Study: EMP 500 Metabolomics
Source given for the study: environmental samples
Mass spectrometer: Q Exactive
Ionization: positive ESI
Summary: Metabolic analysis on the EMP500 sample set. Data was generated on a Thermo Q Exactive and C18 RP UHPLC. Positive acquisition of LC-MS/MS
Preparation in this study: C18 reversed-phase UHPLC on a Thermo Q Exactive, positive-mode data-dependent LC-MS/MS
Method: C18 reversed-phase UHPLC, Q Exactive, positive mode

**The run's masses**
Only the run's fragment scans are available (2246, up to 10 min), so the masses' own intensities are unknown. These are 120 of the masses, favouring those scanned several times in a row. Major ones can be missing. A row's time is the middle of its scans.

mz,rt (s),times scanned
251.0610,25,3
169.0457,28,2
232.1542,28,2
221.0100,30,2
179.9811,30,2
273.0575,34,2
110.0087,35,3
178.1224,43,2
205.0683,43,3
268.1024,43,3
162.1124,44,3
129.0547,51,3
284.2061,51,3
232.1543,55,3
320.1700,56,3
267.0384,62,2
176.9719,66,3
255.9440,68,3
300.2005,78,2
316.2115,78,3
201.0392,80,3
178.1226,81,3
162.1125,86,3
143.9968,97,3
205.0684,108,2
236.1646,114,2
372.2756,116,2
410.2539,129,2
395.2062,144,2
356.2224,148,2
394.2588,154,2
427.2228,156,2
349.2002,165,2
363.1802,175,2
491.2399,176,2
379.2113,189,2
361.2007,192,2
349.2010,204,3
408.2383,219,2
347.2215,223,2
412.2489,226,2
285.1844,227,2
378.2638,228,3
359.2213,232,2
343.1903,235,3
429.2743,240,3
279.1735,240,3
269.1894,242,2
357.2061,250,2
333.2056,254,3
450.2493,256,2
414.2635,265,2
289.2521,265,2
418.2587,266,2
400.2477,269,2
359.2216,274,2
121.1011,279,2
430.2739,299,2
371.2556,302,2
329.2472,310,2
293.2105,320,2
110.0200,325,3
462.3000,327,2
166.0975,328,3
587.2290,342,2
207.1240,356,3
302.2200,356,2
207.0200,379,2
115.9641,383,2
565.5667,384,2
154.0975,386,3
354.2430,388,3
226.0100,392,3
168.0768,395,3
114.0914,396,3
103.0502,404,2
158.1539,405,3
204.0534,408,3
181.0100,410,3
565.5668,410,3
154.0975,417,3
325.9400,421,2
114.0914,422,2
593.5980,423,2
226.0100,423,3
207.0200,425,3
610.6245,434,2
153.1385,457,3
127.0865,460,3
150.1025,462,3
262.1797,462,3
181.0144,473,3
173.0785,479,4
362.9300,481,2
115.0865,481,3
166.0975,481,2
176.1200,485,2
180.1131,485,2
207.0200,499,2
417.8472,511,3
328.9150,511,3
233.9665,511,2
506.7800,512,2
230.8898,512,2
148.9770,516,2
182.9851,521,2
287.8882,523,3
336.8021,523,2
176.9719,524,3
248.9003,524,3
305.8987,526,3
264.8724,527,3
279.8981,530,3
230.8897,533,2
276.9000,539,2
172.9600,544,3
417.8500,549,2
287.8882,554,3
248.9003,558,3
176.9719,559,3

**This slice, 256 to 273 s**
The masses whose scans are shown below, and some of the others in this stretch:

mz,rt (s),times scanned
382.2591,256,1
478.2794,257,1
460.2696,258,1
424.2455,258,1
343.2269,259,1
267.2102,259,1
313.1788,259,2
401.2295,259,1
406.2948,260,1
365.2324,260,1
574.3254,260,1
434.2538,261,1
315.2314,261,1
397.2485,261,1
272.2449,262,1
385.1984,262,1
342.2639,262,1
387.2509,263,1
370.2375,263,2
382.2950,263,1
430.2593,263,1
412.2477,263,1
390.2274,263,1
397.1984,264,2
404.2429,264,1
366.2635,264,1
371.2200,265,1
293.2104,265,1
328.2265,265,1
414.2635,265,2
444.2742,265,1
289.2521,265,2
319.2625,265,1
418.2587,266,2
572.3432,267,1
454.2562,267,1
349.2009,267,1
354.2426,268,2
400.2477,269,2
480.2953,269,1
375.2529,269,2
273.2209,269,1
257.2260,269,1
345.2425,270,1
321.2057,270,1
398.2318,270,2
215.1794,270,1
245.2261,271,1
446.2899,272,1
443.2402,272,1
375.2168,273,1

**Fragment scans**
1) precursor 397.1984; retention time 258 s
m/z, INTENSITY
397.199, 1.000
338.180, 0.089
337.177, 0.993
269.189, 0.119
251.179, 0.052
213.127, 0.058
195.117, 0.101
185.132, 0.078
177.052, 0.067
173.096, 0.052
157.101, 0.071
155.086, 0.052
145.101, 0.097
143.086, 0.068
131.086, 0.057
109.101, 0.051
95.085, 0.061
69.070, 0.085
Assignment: Likely formula C22H30O5 ([M+Na]+, ion C22H30NaO5+). Confidence 0.99.

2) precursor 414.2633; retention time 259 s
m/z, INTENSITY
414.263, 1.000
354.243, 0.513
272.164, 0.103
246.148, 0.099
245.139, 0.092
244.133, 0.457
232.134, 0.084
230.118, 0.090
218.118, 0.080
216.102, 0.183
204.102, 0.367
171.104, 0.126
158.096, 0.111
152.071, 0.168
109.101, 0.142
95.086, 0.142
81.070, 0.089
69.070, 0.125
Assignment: Mass differences fit C2H4O2 to 354.243. Best ion formula, uncertain: C25H36NO4+. Confidence 0.78.
Structure candidates for C25H35NO4 [M+H]+, most likely first: spongidine B, CC(=O)OCC1(C)CCCC2(C)C1CCC1(C)c3cc[n+](CC(=O)[O-])cc3CCC12, p=0.17; COC(=O)C1(C)CCCC2(C)C1CCC13C=C(C(C)C)C(CC21)C1C(=O)NC(=O)C13, p=0.10; none of these, p=0.73

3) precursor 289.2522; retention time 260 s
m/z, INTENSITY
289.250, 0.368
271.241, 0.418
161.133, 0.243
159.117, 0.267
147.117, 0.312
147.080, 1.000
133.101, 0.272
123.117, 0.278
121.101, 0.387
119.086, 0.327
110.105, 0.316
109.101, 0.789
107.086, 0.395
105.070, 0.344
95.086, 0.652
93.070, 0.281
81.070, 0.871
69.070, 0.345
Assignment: Composition C20H33O+; not identified further. Confidence 1.00.

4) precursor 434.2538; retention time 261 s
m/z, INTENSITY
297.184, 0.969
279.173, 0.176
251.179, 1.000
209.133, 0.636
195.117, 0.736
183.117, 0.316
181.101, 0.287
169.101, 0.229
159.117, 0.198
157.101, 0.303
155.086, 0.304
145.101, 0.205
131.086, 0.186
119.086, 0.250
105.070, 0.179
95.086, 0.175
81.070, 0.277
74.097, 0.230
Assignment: Composition C24H36NO6+; not identified further. Confidence 1.00. Class: Prenol lipids.

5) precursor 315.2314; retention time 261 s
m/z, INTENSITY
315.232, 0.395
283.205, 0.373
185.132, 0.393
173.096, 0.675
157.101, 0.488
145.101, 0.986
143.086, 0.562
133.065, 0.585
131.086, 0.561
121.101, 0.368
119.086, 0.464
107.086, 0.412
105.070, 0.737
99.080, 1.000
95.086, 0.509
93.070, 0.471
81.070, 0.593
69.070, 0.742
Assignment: Composition C21H31O2+; not identified further. Confidence 1.00.

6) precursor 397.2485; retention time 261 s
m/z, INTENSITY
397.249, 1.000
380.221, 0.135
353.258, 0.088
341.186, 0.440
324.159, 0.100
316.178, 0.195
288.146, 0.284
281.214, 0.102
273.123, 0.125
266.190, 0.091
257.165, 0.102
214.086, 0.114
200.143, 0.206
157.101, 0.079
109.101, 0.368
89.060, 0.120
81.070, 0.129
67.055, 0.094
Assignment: Mass differences fit NH3 to 380.221, CO2 to 353.258, C4H8 to 341.186. Low-mass fragments fit 157.101 C12H13+, 109.101 C8H13+, 89.060 C4H9O2+, 81.070 C6H9+, 67.055 C5H7+. No formula scored well. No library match.

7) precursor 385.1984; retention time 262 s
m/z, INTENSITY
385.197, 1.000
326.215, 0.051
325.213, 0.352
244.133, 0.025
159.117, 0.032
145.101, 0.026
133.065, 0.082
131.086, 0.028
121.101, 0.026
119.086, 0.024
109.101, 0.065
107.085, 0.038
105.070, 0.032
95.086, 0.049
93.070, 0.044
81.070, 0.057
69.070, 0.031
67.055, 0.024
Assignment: Likely formula C21H30O5 ([M+Na]+, ion C21H30NaO5+). Confidence 0.84.

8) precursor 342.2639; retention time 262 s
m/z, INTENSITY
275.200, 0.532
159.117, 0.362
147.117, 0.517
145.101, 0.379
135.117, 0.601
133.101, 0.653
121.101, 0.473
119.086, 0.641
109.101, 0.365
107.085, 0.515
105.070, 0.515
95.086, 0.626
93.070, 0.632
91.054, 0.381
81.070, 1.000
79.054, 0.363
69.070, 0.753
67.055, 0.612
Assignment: Likely formula C19H32O4 ([M+NH4]+, ion C19H36NO4+). Confidence 0.98.

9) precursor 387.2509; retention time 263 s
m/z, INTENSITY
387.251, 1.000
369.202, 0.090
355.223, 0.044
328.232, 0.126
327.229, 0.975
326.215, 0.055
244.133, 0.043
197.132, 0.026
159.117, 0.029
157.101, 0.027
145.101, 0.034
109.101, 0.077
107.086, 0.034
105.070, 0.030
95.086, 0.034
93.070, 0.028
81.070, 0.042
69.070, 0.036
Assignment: Likely formula C22H36O4 ([M+Na]+, ion C22H36NaO4+). Confidence 0.96.

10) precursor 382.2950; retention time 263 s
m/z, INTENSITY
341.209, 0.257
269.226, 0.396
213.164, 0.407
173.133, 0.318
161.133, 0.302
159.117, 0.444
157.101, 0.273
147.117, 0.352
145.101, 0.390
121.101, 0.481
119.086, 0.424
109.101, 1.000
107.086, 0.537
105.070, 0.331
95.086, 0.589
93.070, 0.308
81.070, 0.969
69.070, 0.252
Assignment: Appears at about the same time as scan 9, and together they fit one molecule, C22H36O4, as [M+Na]+ there and [M+NH4]+ here. So this ion is probably C22H40NO4+.

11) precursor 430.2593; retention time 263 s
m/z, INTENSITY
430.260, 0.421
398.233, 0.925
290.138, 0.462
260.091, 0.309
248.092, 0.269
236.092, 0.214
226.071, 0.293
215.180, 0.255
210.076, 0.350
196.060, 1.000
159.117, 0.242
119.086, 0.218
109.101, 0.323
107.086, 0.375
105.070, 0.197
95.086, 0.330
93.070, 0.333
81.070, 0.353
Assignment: Mass differences fit CH4O to 398.233. Low-mass fragments fit 109.101 C8H13+, 107.086 C8H11+, 95.086 C7H11+, 93.070 C7H9+, 81.070 C6H9+. Ranked ion formulas (unconfirmed): C25H36NO5+, score 0.51. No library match.

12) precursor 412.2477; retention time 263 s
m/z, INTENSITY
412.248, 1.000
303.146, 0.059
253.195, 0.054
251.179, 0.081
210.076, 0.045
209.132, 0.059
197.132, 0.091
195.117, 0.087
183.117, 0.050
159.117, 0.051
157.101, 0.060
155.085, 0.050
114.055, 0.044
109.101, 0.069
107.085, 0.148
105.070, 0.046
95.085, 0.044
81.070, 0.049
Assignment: Composition C25H34NO4+; not identified further. Confidence 0.95.

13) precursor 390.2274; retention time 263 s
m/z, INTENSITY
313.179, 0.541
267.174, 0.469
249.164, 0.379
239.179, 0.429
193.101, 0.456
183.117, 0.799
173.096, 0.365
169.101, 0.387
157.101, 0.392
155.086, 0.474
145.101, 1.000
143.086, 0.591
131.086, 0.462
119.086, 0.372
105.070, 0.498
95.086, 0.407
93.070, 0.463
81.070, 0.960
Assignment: Tentatively C=C(C)C=CCC1C(=O)OC(OC(C)=O)C2C(C=O)=CCC=C(C)CCC12 or a related isomer (C22H28O5, [M+NH4]+). Confidence 0.50.
Structure candidates for C22H28O5 [M+NH4]+, most likely first: C=C(C)C=CCC1C(=O)OC(OC(C)=O)C2C(C=O)=CCC=C(C)CCC12, p=0.32; none of these, p=0.68

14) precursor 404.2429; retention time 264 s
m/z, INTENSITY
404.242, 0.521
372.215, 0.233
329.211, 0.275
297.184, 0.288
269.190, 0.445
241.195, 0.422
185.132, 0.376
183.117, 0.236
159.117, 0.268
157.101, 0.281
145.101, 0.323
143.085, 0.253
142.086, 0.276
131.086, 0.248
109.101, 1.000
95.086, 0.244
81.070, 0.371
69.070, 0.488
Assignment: Mass differences fit C2H5NO2 to 329.211. Best ion formula, uncertain: C23H34NO5+. Confidence 0.63.

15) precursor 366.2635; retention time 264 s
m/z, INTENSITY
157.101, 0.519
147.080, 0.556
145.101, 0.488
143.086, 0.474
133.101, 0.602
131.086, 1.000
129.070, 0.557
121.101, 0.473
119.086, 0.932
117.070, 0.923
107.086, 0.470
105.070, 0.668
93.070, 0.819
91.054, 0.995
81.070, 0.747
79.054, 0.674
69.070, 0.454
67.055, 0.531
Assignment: Likely formula C21H32O4 ([M+NH4]+, ion C21H36NO4+). Confidence 0.99.

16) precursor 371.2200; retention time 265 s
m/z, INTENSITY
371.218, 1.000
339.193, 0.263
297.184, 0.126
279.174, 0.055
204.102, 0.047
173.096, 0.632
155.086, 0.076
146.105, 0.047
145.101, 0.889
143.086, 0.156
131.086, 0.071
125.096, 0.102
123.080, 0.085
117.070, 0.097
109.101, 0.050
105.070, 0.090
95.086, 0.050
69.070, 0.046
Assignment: Comes out with scan 15, and the two masses fit one molecule, C21H32O4, as [M+NH4]+ there and [M+Na]+ here. From this scan alone: Mass differences fit CH4O to 339.193. Low-mass fragments fit 143.086 C11H11+, 125.096 C8H13O+, 123.080 C8H11O+, 117.070 C9H9+, 105.070 C8H9+. No formula scored well. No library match. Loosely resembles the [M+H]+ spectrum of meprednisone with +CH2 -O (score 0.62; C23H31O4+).

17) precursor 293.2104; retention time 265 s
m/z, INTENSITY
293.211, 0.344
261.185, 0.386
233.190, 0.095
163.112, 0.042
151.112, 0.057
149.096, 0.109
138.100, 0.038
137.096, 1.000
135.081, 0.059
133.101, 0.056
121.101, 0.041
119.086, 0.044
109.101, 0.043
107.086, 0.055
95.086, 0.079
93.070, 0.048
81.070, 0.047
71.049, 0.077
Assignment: Composition C18H29O3+; not identified further. Confidence 1.00.

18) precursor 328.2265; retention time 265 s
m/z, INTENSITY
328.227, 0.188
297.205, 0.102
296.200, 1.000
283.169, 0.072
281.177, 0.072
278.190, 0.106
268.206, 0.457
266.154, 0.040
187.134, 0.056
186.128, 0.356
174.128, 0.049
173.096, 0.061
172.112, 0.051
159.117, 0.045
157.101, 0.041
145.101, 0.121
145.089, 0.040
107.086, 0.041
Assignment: Composition C21H30NO2+; not identified further. Confidence 0.98.

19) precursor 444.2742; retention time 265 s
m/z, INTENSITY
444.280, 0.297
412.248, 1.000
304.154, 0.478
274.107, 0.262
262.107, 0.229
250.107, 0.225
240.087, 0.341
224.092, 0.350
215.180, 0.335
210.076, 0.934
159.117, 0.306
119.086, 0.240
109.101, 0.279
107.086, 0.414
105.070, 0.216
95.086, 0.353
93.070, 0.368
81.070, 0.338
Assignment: Composition C26H38NO5+; not identified further. Confidence 0.95.

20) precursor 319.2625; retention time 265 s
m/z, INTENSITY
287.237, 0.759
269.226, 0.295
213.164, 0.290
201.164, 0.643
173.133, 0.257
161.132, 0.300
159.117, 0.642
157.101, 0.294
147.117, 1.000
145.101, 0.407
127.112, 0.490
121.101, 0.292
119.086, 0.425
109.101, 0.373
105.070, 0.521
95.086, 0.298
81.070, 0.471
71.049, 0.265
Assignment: Composition C21H35O2+; not identified further. Confidence 1.00.

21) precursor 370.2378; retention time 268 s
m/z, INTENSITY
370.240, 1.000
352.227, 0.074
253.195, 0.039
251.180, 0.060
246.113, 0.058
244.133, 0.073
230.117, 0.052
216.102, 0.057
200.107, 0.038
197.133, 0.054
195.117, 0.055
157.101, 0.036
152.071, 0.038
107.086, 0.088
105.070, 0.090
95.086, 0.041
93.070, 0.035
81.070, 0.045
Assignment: Best ion formula, uncertain: C23H32NO3+. Confidence 0.87.

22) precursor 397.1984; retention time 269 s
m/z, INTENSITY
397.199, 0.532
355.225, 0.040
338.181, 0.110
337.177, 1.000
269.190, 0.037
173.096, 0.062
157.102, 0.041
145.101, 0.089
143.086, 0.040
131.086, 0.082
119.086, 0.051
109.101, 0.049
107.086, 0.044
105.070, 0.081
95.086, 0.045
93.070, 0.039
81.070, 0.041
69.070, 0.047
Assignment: Level 3: related to the [M+Na]+ ion of 6-acetyloxy-7-ethenyl-1,4a,7-trimethyl-3,4,4b,5,6,8,10,10a-octahydro-2H-phenanthrene-1-carboxylic acid, C=CC1(C)CC2=CCC3C(C)(C(=O)O)CCCC3(C)C2CC1OC(C)=O, with +O -H2 (+13.9793 Da). So [M+Na]+ of C22H30O5. The scaffold is a hypothesis.

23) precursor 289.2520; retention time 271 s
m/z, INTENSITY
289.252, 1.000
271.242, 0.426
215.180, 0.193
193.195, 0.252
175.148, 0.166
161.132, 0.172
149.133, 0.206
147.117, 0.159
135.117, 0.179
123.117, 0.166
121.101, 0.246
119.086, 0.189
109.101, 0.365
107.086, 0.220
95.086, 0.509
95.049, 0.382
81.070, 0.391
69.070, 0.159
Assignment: Mass differences fit H2O to 271.242. Likely formula C20H34O2 ([M+H-H2O]+, ion C20H33O+). Confidence 0.82. Class: Fatty Acyls.

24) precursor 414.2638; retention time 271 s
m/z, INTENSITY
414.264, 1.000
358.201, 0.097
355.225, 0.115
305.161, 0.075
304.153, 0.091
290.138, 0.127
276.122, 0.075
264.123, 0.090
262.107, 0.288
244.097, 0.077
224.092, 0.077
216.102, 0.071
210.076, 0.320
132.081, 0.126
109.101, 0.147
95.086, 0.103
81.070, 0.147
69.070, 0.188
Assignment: Mass differences fit C4H8 to 358.201. Best ion formula, uncertain: C25H36NO4+. A better scan would help confirm this. Confidence 0.72.
Structure candidates for C25H35NO4 [M+H]+, most likely first: spongidine B, CC(=O)OCC1(C)CCCC2(C)C1CCC1(C)c3cc[n+](CC(=O)[O-])cc3CCC12, p=0.11; COC(=O)C1(C)CCCC2(C)C1CCC13C=C(C(C)C)C(CC21)C1C(=O)NC(=O)C13, p=0.06; none of these, p=0.83

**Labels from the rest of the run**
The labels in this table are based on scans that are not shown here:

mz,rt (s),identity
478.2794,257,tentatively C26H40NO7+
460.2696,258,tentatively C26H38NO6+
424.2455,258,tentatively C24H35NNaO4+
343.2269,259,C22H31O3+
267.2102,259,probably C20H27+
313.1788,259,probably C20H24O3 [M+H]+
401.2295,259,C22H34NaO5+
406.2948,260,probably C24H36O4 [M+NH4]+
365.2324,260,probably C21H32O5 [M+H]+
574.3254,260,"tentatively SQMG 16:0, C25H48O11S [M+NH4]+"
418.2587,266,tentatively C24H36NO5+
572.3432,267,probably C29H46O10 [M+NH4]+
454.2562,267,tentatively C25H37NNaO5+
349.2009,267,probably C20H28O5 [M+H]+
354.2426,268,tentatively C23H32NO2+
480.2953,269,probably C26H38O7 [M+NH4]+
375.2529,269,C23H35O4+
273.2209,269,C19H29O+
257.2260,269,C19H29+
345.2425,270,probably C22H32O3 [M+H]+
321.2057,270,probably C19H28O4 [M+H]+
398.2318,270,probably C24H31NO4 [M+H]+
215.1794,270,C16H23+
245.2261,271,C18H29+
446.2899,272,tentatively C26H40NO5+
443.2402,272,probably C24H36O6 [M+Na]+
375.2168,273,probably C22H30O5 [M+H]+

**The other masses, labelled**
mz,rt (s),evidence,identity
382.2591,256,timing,probably [M+NH4]+ of the molecule that gives 365.2324 (C21H32O5)
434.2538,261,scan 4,C24H36NO6+
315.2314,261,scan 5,C21H31O2+
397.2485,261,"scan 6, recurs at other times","unknown (perhaps background, or a peak's tail)"
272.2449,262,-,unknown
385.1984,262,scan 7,probably C21H30O5 [M+Na]+
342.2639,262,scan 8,probably C19H32O4 [M+NH4]+
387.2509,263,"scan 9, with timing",probably [M+Na]+ of the molecule that gives 382.2950 (C22H36O4)
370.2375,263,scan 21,tentatively C23H32NO3+
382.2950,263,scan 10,probably C22H36O4 [M+NH4]+
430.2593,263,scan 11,unknown
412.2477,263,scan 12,C25H34NO4+
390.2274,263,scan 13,"tentatively C=C(C)C=CCC1C(=O)OC(OC(C)=O)C2C(C=O)=CCC=C(C)CCC12 or an isomer, C22H28O5 [M+NH4]+"
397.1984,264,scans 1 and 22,probably C22H30O5 [M+Na]+
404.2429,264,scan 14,tentatively C23H34NO5+
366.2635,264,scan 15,probably C21H32O4 [M+NH4]+
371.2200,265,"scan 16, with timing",probably [M+Na]+ of the molecule that gives 366.2635 (C21H32O4)
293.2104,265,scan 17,C18H29O3+
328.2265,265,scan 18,C21H30NO2+
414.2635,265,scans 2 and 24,tentatively C25H36NO4+
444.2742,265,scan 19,C26H38NO5+
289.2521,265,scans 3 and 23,probably C20H34O2 [M+H-H2O]+
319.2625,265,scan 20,C21H35O2+
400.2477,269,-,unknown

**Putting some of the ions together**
- At 260 s, 2 masses probably come from one molecule, C21H32O5: 365.2324 [M+H]+ and 382.2591 [M+NH4]+.
- At 263 s, 2 masses probably come from one molecule, C22H36O4: 382.2950 [M+NH4]+ and 387.2509 [M+Na]+.
- At 264 s, 2 masses probably come from one molecule, C21H32O4: 366.2635 [M+NH4]+ and 371.2200 [M+Na]+.